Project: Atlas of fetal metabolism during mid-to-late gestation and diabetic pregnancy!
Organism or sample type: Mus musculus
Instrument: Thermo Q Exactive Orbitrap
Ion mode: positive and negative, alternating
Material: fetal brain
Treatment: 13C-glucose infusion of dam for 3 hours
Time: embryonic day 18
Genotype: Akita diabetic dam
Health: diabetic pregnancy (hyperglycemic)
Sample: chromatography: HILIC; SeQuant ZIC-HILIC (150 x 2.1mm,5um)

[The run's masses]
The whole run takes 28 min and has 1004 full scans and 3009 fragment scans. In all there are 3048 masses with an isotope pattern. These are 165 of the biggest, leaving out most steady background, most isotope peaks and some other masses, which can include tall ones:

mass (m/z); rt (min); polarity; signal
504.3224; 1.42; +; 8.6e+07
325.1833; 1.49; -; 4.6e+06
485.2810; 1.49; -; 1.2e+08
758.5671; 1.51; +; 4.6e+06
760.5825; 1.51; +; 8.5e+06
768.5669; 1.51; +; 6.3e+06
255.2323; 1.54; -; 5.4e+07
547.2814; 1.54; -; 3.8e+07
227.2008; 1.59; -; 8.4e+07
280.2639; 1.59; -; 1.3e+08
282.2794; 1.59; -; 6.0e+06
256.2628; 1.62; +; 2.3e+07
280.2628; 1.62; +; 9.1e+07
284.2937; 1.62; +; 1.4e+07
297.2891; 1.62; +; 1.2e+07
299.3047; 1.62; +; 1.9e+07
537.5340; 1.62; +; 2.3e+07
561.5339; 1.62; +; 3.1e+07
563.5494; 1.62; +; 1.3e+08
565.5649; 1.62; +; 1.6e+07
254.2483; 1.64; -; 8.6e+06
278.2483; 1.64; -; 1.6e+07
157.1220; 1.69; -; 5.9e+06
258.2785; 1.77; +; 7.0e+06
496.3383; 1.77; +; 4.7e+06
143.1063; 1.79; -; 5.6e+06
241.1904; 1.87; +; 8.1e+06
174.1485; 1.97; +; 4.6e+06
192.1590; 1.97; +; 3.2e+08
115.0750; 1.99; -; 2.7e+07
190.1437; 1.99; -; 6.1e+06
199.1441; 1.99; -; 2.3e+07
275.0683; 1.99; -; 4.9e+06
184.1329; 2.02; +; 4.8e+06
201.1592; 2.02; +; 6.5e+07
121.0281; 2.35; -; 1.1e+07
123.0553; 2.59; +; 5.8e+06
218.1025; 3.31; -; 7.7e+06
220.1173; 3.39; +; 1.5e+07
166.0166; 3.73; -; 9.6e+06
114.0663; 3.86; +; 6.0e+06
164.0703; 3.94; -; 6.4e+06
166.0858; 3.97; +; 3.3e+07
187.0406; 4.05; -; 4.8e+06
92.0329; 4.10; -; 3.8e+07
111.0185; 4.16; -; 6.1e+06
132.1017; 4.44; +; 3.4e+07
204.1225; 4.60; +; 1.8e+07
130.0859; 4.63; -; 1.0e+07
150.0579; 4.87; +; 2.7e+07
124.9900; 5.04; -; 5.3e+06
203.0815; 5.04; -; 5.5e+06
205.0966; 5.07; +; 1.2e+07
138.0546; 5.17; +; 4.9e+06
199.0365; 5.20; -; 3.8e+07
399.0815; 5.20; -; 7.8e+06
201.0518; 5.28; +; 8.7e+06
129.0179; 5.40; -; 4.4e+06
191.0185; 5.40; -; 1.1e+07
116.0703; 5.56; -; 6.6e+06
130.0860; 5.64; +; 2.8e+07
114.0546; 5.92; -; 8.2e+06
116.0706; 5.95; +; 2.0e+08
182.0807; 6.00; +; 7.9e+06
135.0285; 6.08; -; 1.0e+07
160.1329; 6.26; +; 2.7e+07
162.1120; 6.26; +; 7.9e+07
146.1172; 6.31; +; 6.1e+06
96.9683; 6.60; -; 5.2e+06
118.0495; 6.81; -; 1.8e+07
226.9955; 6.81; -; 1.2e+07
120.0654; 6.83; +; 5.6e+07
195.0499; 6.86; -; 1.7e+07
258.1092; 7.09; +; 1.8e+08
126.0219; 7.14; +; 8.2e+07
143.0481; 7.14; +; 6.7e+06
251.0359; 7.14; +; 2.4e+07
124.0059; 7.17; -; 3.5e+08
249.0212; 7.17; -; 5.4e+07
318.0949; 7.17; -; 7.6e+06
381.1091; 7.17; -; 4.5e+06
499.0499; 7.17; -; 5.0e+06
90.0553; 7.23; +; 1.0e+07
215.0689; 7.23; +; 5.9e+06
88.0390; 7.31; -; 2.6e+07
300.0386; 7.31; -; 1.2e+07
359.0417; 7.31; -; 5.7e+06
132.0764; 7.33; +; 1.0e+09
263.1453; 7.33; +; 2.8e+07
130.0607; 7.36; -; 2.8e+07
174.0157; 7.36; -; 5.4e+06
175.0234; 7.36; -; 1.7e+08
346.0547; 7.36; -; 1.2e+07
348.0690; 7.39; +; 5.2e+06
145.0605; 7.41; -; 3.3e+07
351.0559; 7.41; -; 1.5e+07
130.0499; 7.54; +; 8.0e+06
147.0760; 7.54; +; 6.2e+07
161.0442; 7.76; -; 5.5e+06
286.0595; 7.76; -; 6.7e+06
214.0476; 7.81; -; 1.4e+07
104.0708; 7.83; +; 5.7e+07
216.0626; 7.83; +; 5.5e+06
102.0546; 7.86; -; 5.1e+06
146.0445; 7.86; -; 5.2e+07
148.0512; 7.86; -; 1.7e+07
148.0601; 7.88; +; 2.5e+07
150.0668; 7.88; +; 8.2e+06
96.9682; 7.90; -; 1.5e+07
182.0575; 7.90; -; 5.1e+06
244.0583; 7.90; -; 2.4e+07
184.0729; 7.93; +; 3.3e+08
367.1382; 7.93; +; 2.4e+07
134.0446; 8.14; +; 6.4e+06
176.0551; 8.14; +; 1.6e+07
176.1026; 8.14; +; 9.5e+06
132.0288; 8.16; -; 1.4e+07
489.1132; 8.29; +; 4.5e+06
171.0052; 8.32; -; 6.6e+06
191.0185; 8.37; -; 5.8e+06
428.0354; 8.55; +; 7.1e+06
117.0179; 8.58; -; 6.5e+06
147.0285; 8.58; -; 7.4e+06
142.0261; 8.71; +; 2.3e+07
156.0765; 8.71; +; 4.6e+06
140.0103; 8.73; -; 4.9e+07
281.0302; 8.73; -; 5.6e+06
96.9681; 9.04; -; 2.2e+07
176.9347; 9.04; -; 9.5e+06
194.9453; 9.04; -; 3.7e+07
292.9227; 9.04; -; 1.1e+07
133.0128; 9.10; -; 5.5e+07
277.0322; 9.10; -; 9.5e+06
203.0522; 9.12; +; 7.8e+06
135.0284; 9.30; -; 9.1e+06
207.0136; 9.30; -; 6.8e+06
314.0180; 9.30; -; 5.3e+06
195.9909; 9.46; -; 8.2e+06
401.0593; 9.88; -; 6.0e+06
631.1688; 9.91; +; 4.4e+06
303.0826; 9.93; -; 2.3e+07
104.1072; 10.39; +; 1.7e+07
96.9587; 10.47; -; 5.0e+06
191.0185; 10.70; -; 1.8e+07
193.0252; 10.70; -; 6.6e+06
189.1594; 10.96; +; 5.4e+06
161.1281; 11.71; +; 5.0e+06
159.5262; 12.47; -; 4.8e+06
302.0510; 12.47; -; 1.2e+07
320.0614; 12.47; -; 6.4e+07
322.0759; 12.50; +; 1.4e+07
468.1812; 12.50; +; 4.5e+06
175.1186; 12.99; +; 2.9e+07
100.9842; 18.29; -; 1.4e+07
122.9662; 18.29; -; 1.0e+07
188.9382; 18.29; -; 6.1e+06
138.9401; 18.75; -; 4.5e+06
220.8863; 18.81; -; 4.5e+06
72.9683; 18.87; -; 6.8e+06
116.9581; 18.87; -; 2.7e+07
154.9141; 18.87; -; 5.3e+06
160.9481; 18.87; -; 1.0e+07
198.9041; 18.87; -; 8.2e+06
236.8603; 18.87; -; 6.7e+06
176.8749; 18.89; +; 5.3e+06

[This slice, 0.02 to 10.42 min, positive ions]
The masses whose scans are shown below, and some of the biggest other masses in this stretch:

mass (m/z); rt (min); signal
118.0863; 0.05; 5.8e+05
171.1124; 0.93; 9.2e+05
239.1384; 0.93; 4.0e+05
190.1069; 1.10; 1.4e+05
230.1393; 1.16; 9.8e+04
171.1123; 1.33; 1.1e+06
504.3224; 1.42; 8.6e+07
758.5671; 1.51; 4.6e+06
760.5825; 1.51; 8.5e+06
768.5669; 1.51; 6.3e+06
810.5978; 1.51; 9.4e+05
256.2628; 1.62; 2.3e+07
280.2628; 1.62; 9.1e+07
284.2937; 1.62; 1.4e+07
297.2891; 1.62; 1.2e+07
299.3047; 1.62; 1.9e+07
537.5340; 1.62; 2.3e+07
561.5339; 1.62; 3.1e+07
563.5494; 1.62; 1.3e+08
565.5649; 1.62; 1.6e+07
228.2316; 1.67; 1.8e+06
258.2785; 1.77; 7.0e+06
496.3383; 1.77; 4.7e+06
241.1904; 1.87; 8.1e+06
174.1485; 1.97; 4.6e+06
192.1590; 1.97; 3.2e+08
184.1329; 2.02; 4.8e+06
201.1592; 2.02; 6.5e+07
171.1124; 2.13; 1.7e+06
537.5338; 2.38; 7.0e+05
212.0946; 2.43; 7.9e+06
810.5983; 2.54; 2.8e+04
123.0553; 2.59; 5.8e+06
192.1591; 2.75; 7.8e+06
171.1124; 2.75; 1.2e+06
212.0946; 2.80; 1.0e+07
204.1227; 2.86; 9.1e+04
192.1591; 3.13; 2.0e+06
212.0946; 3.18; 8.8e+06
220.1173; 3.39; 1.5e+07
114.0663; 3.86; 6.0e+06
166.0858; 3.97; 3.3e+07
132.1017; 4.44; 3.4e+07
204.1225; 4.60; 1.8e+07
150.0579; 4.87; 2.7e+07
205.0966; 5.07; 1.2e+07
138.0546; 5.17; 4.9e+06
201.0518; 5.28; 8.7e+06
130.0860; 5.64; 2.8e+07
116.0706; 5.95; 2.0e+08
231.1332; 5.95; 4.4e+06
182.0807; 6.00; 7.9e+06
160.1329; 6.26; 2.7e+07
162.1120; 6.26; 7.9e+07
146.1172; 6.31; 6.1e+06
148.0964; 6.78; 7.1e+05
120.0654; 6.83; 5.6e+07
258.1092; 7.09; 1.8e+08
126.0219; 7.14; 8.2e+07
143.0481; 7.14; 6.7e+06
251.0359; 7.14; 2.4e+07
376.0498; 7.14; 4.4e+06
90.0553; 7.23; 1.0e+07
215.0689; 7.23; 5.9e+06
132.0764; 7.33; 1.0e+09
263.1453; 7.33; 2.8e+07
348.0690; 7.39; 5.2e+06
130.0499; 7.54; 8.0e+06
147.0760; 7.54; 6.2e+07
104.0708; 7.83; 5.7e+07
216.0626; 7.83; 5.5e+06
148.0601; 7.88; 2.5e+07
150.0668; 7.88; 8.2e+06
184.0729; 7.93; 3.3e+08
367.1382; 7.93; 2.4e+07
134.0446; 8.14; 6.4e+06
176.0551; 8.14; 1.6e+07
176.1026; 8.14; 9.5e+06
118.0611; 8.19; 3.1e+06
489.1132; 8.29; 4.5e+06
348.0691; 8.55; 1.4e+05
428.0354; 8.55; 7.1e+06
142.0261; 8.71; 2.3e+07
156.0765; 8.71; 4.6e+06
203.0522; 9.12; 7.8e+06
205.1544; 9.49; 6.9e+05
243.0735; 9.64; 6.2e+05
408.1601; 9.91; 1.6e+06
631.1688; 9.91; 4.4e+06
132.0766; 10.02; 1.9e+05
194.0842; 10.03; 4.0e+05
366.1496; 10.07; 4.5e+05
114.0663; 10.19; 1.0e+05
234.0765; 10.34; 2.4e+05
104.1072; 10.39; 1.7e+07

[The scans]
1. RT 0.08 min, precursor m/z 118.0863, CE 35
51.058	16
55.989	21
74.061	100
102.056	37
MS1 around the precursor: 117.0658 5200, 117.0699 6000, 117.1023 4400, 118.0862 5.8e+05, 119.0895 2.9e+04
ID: The ion is C5H12NO2+. (p = 0.99).
Fragment ions: 74.061 C3H8NO+ (C2H4O lost) | 102.056 C4H8NO2+ (CH4 lost)

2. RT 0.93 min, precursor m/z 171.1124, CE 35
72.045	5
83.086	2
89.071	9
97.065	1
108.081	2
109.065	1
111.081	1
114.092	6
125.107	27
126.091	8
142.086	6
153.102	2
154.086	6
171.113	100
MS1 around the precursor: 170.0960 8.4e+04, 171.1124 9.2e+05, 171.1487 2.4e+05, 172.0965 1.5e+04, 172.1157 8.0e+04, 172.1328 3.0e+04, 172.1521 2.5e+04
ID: The ion is C8H15N2O2+. (p = 0.99).
Ranked candidates for C8H14N2O2 [M+H]+: 1,5-diazecane-2,6-dione, O=C1CCCCNC(=O)CCN1 0.10 | other 0.90
Fragment ions: 72.045 C3H6NO+ (C5H9NO lost) | 83.086 C6H11+ (C2H4N2O2 lost) | 89.071 C3H9N2O+ (C5H6O lost) | 108.081 C7H10N+ (CH5NO2 lost) | 114.092 C6H12NO+ (C2H3NO lost) | 125.107 C7H13N2+ (CH2O2 lost) | 126.091 C7H12NO+ (CH3NO lost) | 142.086 C7H12NO2+ (CH3N lost) | 153.102 C8H13N2O+ (H2O lost) | 154.086 C8H12NO2+ (NH3 lost) | 171.113 precursor

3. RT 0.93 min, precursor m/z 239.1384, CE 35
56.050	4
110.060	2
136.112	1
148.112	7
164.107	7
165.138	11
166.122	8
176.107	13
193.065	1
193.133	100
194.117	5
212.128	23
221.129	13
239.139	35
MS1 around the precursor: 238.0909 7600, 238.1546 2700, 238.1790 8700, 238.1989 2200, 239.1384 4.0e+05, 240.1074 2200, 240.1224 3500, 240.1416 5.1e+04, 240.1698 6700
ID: The ion is C12H19N2O3+. (p = 0.98).
Fragment ions: 56.050 C3H6N+ | 148.112 C10H14N+ (C2H5NO3 lost) | 164.107 C10H14NO+ (C2H5NO2 lost) | 165.138 C10H17N2+ (C2H2O3 lost) | 166.122 C10H16NO+ (C2H3NO2 lost) | 176.107 C11H14NO+ (CH5NO2 lost) | 193.133 C11H17N2O+ (CH2O2 lost) | 194.117 C11H16NO2+ (CH3NO lost) | 212.128 C11H18NO3+ (HCN lost) | 221.129 C12H17N2O2+ (H2O lost) | 239.139 precursor

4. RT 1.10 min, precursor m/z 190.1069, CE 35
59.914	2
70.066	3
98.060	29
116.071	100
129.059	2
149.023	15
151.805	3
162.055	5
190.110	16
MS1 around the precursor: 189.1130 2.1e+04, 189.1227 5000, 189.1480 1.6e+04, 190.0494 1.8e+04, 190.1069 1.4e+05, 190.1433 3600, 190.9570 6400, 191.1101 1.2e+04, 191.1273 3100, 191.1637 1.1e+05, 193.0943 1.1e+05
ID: The ion is C8H16NO4+. (p = 1.00). Class: Carboxylic acids and derivatives.
Fragment ions: 98.060 C5H8NO+ (C3H8O3 lost) | 116.071 C5H10NO2+ (C3H6O2 lost) | 190.110 precursor

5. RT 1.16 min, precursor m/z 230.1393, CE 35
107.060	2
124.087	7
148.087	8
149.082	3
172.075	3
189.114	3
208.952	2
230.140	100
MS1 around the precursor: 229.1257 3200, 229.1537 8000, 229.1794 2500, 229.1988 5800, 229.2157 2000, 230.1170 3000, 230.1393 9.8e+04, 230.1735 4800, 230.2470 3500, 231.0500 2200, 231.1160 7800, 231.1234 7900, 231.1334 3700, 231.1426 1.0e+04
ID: The ion is C12H16N5+. (p = 1.00).
Fragment ions: 107.060 C6H7N2+ | 124.087 C6H10N3+ | 148.087 C8H10N3+ (C4H6N2 lost) | 149.082 C7H9N4+ (C5H7N lost) | 172.075 C9H8N4+• | 189.114 C10H13N4+ (C2H3N lost) | 230.140 precursor

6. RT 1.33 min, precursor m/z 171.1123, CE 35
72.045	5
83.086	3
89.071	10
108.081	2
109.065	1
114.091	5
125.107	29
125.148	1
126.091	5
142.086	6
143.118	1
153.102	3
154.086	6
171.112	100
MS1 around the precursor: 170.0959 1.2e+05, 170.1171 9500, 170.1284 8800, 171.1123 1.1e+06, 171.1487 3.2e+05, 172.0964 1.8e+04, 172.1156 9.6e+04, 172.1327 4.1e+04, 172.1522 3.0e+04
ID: The ion is C8H15N2O2+. (p = 0.99).
Ranked candidates for C8H14N2O2 [M+H]+: 1,5-diazecane-2,6-dione, O=C1CCCCNC(=O)CCN1 0.10 | other 0.90
Fragment ions: 72.045 C3H6NO+ (C5H9NO lost) | 83.086 C6H11+ (C2H4N2O2 lost) | 89.071 C3H9N2O+ (C5H6O lost) | 108.081 C7H10N+ (CH5NO2 lost) | 114.091 C6H12NO+ (C2H3NO lost) | 125.107 C7H13N2+ (CH2O2 lost) | 126.091 C7H12NO+ (CH3NO lost) | 142.086 C7H12NO2+ (CH3N lost) | 153.102 C8H13N2O+ (H2O lost) | 154.086 C8H12NO2+ (NH3 lost) | 171.112 precursor

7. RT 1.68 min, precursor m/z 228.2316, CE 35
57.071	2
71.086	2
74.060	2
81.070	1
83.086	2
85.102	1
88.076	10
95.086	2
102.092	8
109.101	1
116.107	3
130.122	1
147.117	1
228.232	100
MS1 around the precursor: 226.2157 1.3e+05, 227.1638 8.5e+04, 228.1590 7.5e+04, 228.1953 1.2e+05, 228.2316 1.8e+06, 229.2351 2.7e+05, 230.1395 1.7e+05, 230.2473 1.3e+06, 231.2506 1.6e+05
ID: The ion is C14H30NO+. (p = 1.00).
Fragment ions: 57.071 C4H9+ | 71.086 C5H11+ | 74.060 C3H8NO+ | 81.070 C6H9+ | 83.086 C6H11+ | 85.102 C6H13+ | 88.076 C4H10NO+ | 95.086 C7H11+ | 102.092 C5H12NO+ | 109.101 C8H13+ | 116.107 C6H14NO+ | 130.122 C7H16NO+ (C7H14 lost) | 228.232 precursor

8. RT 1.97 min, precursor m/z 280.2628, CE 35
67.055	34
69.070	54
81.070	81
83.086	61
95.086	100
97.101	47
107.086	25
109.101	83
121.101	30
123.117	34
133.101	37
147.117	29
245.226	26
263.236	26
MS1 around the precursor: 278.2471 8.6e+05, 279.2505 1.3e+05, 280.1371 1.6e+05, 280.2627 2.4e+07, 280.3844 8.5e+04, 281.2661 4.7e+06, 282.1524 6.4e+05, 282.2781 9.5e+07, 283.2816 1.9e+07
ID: The ion is C18H34NO+. (p = 1.00).
Fragment ions: 67.055 C5H7+ | 69.070 C5H9+ | 81.070 C6H9+ | 83.086 C6H11+ | 95.086 C7H11+ | 97.101 C7H13+ | 107.086 C8H11+ | 109.101 C8H13+ | 121.101 C9H13+ | 123.117 C9H15+ | 133.101 C10H13+ | 147.117 C11H15+ | 245.226 C18H29+ (H2O + NH3 lost) | 263.236 C18H31O+ (NH3 lost)

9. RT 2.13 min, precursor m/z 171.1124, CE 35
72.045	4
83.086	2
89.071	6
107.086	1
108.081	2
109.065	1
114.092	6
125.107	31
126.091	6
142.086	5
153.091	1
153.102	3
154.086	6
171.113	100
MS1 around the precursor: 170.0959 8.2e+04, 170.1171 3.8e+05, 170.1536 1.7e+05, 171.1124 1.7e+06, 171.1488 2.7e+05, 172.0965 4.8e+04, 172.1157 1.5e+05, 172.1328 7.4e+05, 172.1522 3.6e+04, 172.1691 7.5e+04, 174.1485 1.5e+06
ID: The ion is C8H15N2O2+. (p = 0.99).
Ranked candidates for C8H14N2O2 [M+H]+: 1,5-diazecane-2,6-dione, O=C1CCCCNC(=O)CCN1 0.10 | other 0.90
Fragment ions: 72.045 C3H6NO+ (C5H9NO lost) | 83.086 C6H11+ (C2H4N2O2 lost) | 89.071 C3H9N2O+ (C5H6O lost) | 108.081 C7H10N+ (CH5NO2 lost) | 114.092 C6H12NO+ (C2H3NO lost) | 125.107 C7H13N2+ (CH2O2 lost) | 126.091 C7H12NO+ (CH3NO lost) | 142.086 C7H12NO2+ (CH3N lost) | 153.102 C8H13N2O+ (H2O lost) | 154.086 C8H12NO2+ (NH3 lost) | 171.113 precursor

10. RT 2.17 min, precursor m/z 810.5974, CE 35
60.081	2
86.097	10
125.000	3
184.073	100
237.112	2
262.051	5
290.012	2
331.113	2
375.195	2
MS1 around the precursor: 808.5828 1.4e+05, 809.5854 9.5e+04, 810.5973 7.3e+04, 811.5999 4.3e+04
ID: Level 3: PC 38:4 | C46H84NO8P | [M+H]+.
Fragment ions: 86.097 C5H12N+ | 184.073 C5H15NO4P+

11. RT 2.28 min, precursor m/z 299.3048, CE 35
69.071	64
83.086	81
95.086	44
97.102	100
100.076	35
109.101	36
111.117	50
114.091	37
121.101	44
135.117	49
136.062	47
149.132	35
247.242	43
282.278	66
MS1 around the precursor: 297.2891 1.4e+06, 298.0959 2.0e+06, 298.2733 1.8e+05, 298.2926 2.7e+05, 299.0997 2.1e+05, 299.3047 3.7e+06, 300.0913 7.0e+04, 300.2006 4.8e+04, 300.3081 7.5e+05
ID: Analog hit: FA 18:1 amide | [M+H]+ | delta +17.0265 | +H3N. That gives C18H39N2O+. Reads as ammonia added, most simply the ammonium adduct of the same compound.
Fragment ions: 69.071 C5H9+ | 83.086 C6H11+ | 95.086 C7H11+ | 97.102 C7H13+ | 100.076 C5H10NO+ | 109.101 C8H13+ | 111.117 C8H15+ | 114.091 C6H12NO+ | 121.101 C9H13+ | 135.117 C10H15+ | 149.132 C11H17+ | 282.278 C18H36NO+ (NH3 lost)

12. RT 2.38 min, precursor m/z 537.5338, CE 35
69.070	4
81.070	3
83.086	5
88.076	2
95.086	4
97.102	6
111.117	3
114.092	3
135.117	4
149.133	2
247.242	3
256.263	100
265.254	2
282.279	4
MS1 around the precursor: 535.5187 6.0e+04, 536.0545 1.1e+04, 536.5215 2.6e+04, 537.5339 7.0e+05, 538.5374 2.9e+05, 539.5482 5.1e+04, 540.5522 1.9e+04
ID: The ion is C34H69N2O2+. (p = 0.90).
Fragment ions: 83.086 C6H11+ | 95.086 C7H11+ | 97.102 C7H13+ | 135.117 C10H15+ | 256.263 C16H34NO+

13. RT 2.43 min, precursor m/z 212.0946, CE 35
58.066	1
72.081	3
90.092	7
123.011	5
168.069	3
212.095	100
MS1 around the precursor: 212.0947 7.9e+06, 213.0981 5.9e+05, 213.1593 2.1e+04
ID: The ion is C7H18NO4S+. (p = 1.00). Class: Organic sulfonic acids and derivatives.
Fragment ions: 58.066 C3H8N+ | 72.081 C4H10N+ | 90.092 C4H12NO+ | 123.011 C3H7O3S+ (C4H11NO lost) | 168.069 C5H14NO3S+ (C2H4O lost) | 212.095 precursor

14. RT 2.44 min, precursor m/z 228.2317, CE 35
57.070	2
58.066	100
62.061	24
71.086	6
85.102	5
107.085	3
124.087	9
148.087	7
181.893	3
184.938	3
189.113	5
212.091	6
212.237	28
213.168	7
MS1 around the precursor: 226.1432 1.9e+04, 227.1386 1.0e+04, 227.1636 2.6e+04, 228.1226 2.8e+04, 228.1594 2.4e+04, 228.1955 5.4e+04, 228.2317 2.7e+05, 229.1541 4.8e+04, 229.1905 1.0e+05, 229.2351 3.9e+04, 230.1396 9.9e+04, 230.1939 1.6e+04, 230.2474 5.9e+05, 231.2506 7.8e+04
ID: Tentative composition C14H30NO+. (p = 0.89).
Fragment ions: 58.066 C3H8N+ | 62.061 C2H8NO+ | 71.086 C5H11+ | 85.102 C6H13+

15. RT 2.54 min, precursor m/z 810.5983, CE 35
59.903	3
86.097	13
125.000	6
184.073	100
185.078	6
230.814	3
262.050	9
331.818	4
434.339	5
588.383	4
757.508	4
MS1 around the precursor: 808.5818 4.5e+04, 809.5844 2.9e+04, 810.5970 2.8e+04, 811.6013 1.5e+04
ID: Fragments are those of a phosphatidylcholine. Mass fits PC 38:4, C46H84NO8P, as [M+H]+.
Fragment ions: 86.097 C5H12N+ | 125.000 C2H6O4P+ | 184.073 C5H15NO4P+ | 434.339 C23H49NO4P+

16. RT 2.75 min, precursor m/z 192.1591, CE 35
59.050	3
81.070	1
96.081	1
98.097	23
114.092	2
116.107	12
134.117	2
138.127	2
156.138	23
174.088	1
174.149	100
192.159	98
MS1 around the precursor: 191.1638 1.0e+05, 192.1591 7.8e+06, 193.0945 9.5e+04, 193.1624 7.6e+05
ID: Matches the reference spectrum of Triisopropanolamine. Formula C9H21NO3, ion [M+H]+, structure CC(O)CN(CC(C)O)CC(C)O.
Fragment ions: 59.050 C3H7O+ | 81.070 C6H9+ | 96.081 C6H10N+ | 98.097 C6H12N+ | 114.092 C6H12NO+ | 116.107 C6H14NO+ (C3H8O2 lost) | 138.127 C9H16N+ (3 H2O lost) | 156.138 C9H18NO+ (2 H2O lost) | 174.149 C9H20NO2+ (H2O lost) | 192.159 precursor

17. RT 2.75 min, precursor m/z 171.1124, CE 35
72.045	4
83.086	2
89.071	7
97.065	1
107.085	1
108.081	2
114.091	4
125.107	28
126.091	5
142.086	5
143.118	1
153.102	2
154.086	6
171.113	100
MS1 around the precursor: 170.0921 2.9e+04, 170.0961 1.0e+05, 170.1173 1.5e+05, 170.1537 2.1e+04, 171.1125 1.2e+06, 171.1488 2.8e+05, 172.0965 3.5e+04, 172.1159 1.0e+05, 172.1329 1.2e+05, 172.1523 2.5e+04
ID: The ion is C8H15N2O2+. (p = 0.99).
Ranked candidates for C8H14N2O2 [M+H]+: 1,5-diazecane-2,6-dione, O=C1CCCCNC(=O)CCN1 0.10 | other 0.90
Fragment ions: 72.045 C3H6NO+ (C5H9NO lost) | 83.086 C6H11+ (C2H4N2O2 lost) | 89.071 C3H9N2O+ (C5H6O lost) | 108.081 C7H10N+ (CH5NO2 lost) | 114.091 C6H12NO+ (C2H3NO lost) | 125.107 C7H13N2+ (CH2O2 lost) | 126.091 C7H12NO+ (CH3NO lost) | 142.086 C7H12NO2+ (CH3N lost) | 153.102 C8H13N2O+ (H2O lost) | 154.086 C8H12NO2+ (NH3 lost) | 171.113 precursor

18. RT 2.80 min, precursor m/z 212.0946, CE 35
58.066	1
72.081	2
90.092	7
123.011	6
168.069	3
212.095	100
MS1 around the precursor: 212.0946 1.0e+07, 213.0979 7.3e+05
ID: The ion is C7H18NO4S+. (p = 1.00).
Fragment ions: 58.066 C3H8N+ | 72.081 C4H10N+ | 90.092 C4H12NO+ | 123.011 C3H7O3S+ (C4H11NO lost) | 168.069 C5H14NO3S+ (C2H4O lost) | 212.095 precursor

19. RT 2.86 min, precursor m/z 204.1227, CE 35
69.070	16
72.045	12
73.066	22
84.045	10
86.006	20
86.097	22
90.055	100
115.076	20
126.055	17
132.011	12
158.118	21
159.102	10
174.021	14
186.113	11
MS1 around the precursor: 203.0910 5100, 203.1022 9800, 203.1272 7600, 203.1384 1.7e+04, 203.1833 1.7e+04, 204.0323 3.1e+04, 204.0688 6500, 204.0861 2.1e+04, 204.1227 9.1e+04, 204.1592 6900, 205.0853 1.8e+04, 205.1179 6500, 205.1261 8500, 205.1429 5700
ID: The ion is C9H18NO4+. (p = 0.99).
Fragment ions: 69.070 C5H9+ | 72.045 C3H6NO+ | 73.066 C4H9O+ | 84.045 C4H6NO+ | 86.097 C5H12N+ | 90.055 C3H8NO2+ | 115.076 C6H11O2+ (C3H7NO2 lost) | 126.055 C6H8NO2+ | 158.118 C8H16NO2+ (CH2O2 lost) | 159.102 C8H15O3+ (CH3NO lost)

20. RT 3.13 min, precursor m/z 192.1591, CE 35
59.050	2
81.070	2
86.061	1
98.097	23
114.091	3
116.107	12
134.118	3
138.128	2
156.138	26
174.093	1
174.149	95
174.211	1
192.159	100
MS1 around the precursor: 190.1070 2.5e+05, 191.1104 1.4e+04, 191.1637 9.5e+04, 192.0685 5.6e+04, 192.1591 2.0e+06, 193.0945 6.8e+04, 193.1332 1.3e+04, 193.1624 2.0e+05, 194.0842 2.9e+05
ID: Neutral formula C9H21NO3 ([M+H]+); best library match Triisopropanolamine, SMILES CC(O)CN(CC(C)O)CC(C)O.
Fragment ions: 59.050 C3H7O+ | 81.070 C6H9+ | 98.097 C6H12N+ | 114.091 C6H12NO+ | 116.107 C6H14NO+ (C3H8O2 lost) | 138.128 C9H16N+ (3 H2O lost) | 156.138 C9H18NO+ (2 H2O lost) | 174.149 C9H20NO2+ (H2O lost) | 192.159 precursor

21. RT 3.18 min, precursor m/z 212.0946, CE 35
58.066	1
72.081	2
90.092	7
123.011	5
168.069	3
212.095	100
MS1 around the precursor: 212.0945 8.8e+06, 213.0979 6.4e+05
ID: The ion is C7H18NO4S+. (p = 1.00).
Fragment ions: 58.066 C3H8N+ | 72.081 C4H10N+ | 90.092 C4H12NO+ | 123.011 C3H7O3S+ (C4H11NO lost) | 168.069 C5H14NO3S+ (C2H4O lost) | 212.095 precursor

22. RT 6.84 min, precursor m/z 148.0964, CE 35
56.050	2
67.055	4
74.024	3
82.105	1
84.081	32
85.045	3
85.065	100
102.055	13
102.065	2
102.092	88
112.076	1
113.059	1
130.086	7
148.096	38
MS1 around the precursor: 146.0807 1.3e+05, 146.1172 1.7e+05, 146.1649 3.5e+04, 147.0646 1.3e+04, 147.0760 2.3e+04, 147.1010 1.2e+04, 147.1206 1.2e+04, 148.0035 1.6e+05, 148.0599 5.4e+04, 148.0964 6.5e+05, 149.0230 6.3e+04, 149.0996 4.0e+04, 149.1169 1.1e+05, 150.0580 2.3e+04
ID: The ion is C6H14NO3+. (p = 1.00).
Fragment ions: 67.055 C5H7+ | 84.081 C5H10N+ (CH2O2 + H2O lost) | 85.065 C5H9O+ (CH5NO2 lost) | 102.055 C4H8NO2+ (C2H6O lost) | 102.092 C5H12NO+ (CH2O2 lost) | 130.086 C6H12NO2+ (H2O lost) | 148.096 precursor

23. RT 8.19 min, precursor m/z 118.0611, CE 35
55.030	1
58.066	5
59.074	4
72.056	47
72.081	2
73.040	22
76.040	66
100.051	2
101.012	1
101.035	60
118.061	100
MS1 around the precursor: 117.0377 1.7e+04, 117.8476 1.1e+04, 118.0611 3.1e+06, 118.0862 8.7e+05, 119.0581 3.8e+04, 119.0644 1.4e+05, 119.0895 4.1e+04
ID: Likely formula C3H7N3O2 ([M+H]+, ion C3H8N3O2+). (p = 1.00).
Fragment ions: 73.040 C2H5N2O+ (CH3NO lost) | 76.040 C2H6NO2+ (CH2N2 lost) | 101.035 C3H5N2O2+ (NH3 lost) | 118.061 precursor

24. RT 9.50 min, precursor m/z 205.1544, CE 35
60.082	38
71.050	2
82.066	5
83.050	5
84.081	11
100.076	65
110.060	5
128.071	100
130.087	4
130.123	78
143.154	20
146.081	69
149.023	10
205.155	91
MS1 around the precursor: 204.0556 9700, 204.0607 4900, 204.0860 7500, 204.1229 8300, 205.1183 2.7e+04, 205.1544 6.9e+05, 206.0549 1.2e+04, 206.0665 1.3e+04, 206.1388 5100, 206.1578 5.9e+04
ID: The ion is C9H21N2O3+. (p = 0.99).
Fragment ions: 60.082 C3H10N+ | 82.066 C5H8N+ | 83.050 C5H7O+ | 84.081 C5H10N+ | 100.076 C5H10NO+ | 110.060 C6H8NO+ | 128.071 C6H10NO2+ | 130.123 C7H16NO+ (C2H5NO2 lost) | 143.154 C8H19N2+ (CH2O3 lost) | 146.081 C6H12NO3+ (C3H9N lost) | 205.155 precursor

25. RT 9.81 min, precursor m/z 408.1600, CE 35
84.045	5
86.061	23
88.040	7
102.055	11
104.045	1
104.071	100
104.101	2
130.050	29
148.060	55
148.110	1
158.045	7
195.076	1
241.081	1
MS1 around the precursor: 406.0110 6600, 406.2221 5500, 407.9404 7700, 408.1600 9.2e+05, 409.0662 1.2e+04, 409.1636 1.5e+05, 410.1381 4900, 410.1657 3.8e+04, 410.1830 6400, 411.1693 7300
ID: Formula only (level 4): C15H25N3O10, [M+H]+.
Fragment ions: 84.045 C4H6NO+ | 86.061 C4H8NO+ | 88.040 C3H6NO2+ | 102.055 C4H8NO2+ | 104.071 C4H10NO2+ | 130.050 C5H8NO3+ | 148.060 C5H10NO4+ | 158.045 C6H8NO4+

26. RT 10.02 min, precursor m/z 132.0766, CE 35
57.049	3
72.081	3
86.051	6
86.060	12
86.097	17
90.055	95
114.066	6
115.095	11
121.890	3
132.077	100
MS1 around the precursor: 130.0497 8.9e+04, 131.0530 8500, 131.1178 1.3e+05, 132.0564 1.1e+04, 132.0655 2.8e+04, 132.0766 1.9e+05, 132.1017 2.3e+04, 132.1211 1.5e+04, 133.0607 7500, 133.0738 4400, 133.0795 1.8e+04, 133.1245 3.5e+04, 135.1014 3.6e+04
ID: Tentatively Creatine, CN(CC(=O)O)C(=N)N (C4H9N3O2, [M+H]+). (p = 0.67).
Ranked candidates for C4H9N3O2 [M+H]+: Creatine, CN(CC(=O)O)C(=N)N 0.67 | other 0.33
Fragment ions: 90.055 C3H8NO2+ (CH2N2 lost) | 114.066 C4H8N3O+ (H2O lost) | 132.077 precursor

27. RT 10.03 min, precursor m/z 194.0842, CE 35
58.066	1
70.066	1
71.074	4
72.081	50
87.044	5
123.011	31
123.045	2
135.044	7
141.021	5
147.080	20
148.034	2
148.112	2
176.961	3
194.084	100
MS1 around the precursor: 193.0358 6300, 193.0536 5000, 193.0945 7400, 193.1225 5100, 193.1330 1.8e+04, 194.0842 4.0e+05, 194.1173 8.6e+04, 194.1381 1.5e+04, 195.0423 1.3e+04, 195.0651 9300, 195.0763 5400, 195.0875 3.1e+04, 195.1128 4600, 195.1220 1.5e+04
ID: Tentative composition C7H16NO3S+. (p = 0.77).
Fragment ions: 72.081 C4H10N+ | 87.044 C4H7O2+ | 123.011 C3H7O3S+ (C4H9N lost) | 194.084 precursor

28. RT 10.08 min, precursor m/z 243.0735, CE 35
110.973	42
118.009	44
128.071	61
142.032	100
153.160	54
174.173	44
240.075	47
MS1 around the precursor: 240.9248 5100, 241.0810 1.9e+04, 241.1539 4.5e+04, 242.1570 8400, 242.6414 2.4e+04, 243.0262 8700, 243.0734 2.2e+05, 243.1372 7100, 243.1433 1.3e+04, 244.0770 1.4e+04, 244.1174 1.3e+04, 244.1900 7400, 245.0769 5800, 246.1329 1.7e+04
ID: The ion is C6H16N2O6P+. This scan alone may not settle the call. Some main peaks are unassigned, so the spectrum may be mixed.

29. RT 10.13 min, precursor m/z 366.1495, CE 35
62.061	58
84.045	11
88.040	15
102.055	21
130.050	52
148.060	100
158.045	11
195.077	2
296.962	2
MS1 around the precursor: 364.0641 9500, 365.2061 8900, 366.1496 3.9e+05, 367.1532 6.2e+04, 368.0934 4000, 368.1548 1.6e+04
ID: Fragments with one fitting formula: 130.050 C5H8NO3+, 102.055 C4H8NO2+, 88.040 C3H6NO2+, 84.045 C4H6NO+, 62.061 C2H8NO+. Formula: undetermined. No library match.

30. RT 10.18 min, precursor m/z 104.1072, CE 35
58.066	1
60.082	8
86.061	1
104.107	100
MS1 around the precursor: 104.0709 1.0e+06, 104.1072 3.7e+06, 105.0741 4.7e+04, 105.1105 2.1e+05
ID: [M]+ of C5H14NO, probably Choline, C[N+](C)(C)CCO. (p = 0.89).
Ranked candidates for C5H14NO [M]+: Choline, C[N+](C)(C)CCO 0.89 | other 0.11
Fragment ions: 58.066 C3H8N+ dimethyliminium | 60.082 C3H10N+ protonated trimethylamine | 104.107 precursor

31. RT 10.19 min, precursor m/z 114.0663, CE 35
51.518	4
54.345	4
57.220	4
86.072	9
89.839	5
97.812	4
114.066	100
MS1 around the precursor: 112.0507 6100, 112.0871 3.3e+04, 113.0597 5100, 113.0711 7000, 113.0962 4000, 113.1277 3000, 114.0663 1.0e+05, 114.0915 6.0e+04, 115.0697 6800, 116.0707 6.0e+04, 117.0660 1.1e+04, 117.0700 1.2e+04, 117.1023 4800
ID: The ion is C4H8N3O+. This scan alone may not settle the call.

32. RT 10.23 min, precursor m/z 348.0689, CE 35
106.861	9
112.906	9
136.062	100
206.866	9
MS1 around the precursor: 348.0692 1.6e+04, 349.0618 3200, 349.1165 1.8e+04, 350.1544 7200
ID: Likely formula C10H14N5O7P ([M+H]+, ion C10H15N5O7P+). (p = 0.72).
Ranked candidates for C10H14N5O7P [M+H]+: 2'-Adenylic acid, Nc1ncnc2c1ncn2C1OC(CO)C(O)C1OP(=O)(O)O 0.26 | adenosine 5'-monophosphate, Nc1ncnc2c1ncn2C1OC(COP(=O)(O)O)C(O)C1O 0.04 | 3'-AMP, Nc1ncnc2c1ncn2C1OC(CO)C(OP(=O)(O)O)C1O 0.03 | other 0.67
Fragment ions: 136.062 C5H6N5+

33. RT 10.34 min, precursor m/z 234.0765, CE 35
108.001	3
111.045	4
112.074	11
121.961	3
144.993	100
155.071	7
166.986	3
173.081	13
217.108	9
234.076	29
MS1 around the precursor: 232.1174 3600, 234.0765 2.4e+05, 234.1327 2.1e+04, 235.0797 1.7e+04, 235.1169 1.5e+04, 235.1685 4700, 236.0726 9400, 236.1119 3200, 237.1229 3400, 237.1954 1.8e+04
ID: Tentatively C[N+](C)(CCO)CCCS(=O)(=O)[O-] (C7H17NO4S, [M+Na]+). (p = 0.59).
Ranked candidates for C7H17NO4S [M+Na]+: C[N+](C)(CCO)CCCS(=O)(=O)[O-] 0.59 | other 0.41
Fragment ions: 112.074 C4H11NNaO+ | 144.993 C3H6NaO3S+ (C4H11NO lost) | 234.076 precursor

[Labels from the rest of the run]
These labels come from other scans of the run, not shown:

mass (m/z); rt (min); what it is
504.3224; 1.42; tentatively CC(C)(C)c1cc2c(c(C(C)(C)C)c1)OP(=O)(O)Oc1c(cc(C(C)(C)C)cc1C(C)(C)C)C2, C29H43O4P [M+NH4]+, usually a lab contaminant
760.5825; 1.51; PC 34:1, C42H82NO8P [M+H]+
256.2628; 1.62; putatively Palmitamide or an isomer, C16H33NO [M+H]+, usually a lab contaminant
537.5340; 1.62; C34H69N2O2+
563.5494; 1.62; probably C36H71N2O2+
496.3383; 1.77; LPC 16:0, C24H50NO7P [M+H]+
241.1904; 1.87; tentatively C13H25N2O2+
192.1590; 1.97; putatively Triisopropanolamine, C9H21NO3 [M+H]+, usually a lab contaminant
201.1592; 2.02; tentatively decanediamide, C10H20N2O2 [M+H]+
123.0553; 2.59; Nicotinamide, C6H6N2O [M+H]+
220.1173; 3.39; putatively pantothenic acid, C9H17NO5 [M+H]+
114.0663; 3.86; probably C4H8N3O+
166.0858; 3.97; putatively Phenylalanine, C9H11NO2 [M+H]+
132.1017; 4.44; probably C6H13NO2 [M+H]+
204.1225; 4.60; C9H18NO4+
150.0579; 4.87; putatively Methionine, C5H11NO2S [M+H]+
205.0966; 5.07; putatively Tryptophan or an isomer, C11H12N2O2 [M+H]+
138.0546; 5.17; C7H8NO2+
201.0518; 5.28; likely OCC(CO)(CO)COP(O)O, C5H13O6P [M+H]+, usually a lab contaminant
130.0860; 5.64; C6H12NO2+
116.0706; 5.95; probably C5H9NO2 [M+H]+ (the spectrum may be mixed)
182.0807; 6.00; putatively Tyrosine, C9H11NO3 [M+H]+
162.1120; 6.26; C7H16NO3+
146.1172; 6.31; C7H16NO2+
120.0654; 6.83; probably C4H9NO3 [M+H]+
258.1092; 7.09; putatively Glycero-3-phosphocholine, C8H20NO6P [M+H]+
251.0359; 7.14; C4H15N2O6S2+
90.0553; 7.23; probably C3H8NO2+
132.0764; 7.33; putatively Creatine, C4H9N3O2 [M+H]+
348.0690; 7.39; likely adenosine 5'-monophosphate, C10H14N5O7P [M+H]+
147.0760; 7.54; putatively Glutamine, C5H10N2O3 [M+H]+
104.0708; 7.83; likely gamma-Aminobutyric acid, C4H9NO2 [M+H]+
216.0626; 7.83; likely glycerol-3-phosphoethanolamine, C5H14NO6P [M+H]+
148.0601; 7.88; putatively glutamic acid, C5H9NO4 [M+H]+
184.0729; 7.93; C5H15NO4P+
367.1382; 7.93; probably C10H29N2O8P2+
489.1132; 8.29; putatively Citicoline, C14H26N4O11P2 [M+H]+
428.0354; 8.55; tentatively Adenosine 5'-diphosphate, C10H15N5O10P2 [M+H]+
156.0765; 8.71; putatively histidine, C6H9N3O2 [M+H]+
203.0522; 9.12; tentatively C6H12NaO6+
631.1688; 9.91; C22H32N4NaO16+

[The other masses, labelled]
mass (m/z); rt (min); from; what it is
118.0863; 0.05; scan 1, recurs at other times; C5H12NO2+ (perhaps background, or a peak's tail)
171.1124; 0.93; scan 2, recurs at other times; C8H15N2O2+ (perhaps background, or a peak's tail)
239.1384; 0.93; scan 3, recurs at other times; C12H19N2O3+ (perhaps background, or a peak's tail)
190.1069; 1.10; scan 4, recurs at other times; C8H16NO4+ (perhaps background, or a peak's tail)
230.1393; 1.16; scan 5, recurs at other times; C12H16N5+ (perhaps background, or a peak's tail)
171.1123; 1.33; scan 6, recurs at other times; C8H15N2O2+ (perhaps background, or a peak's tail)
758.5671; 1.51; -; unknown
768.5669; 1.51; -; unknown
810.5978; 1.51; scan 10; PC 38:4, C46H84NO8P [M+H]+
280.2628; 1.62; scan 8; C18H34NO+
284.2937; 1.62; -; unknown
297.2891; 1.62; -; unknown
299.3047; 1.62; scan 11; C18H39N2O+
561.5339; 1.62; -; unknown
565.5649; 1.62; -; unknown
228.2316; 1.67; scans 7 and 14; C14H30NO+
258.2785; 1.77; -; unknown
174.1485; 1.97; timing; probably [M+H-H2O]+ of the molecule that gives 192.1590 (putatively Triisopropanolamine), usually a lab contaminant
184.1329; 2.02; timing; probably [M+H-NH3]+ of the molecule that gives 201.1592 (tentatively decanediamide)
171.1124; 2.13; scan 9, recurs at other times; C8H15N2O2+ (perhaps background, or a peak's tail)
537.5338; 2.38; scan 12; C34H69N2O2+
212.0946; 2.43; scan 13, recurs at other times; C7H18NO4S+ (perhaps background, or a peak's tail)
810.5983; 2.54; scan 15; PC 38:4, C46H84NO8P [M+H]+
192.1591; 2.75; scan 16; putatively Triisopropanolamine, C9H21NO3 [M+H]+, usually a lab contaminant
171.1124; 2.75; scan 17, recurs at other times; C8H15N2O2+ (perhaps background, or a peak's tail)
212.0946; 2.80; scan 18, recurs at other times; C7H18NO4S+ (perhaps background, or a peak's tail)
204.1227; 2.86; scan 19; C9H18NO4+
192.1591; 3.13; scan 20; putatively Triisopropanolamine, C9H21NO3 [M+H]+, usually a lab contaminant
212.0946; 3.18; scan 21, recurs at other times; C7H18NO4S+ (perhaps background, or a peak's tail)
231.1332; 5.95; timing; probably [2M+H]+ of the molecule that gives 116.0706 (C5H9NO2)
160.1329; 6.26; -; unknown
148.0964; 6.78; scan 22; C6H14NO3+
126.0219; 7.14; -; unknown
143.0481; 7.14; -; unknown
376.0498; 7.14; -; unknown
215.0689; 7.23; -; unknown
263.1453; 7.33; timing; probably [2M+H]+ of the molecule that gives 132.0764 (putatively Creatine)
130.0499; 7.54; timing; probably [M+H-NH3]+ of the molecule that gives 147.0760 (putatively Glutamine)
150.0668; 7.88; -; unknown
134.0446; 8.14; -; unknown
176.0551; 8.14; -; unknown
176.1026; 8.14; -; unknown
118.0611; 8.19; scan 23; probably C3H7N3O2 [M+H]+
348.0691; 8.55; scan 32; probably C10H14N5O7P [M+H]+
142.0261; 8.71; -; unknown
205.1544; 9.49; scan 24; C9H21N2O3+
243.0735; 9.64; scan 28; probably C6H16N2O6P+ (the spectrum may be mixed)
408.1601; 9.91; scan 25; probably C15H25N3O10 [M+H]+
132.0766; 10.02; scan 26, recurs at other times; tentatively Creatine, C4H9N3O2 [M+H]+ (perhaps background, or a peak's tail)
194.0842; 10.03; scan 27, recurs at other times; tentatively C7H16NO3S+ (perhaps background, or a peak's tail)
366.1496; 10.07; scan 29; unknown
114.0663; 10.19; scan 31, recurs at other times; probably C4H8N3O+ (perhaps background, or a peak's tail)
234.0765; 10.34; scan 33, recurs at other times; tentatively C[N+](C)(CCO)CCCS(=O)(=O)[O-], C7H17NO4S [M+Na]+, usually a lab contaminant (perhaps background, or a peak's tail)
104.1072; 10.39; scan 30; likely Choline, C5H14NO [M]+

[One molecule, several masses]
- At 1.97 min, 2 masses probably come from one molecule, putatively Triisopropanolamine (C9H21NO3), usually a lab contaminant: 192.1590 [M+H]+ and 174.1485 [M+H-H2O]+.
- At 2.02 min, 2 masses probably come from one molecule, tentatively decanediamide (C10H20N2O2): 201.1592 [M+H]+ and 184.1329 [M+H-NH3]+.
- At 5.95 min, 2 masses probably come from one molecule, C5H9NO2: 116.0706 [M+H]+ and 231.1332 [2M+H]+.
- At 7.33 min, 2 masses probably come from one molecule, putatively Creatine (C4H9N3O2): 132.0764 [M+H]+ and 263.1453 [2M+H]+.
- At 7.54 min, 2 masses probably come from one molecule, putatively Glutamine (C5H10N2O3): 147.0760 [M+H]+ and 130.0499 [M+H-NH3]+.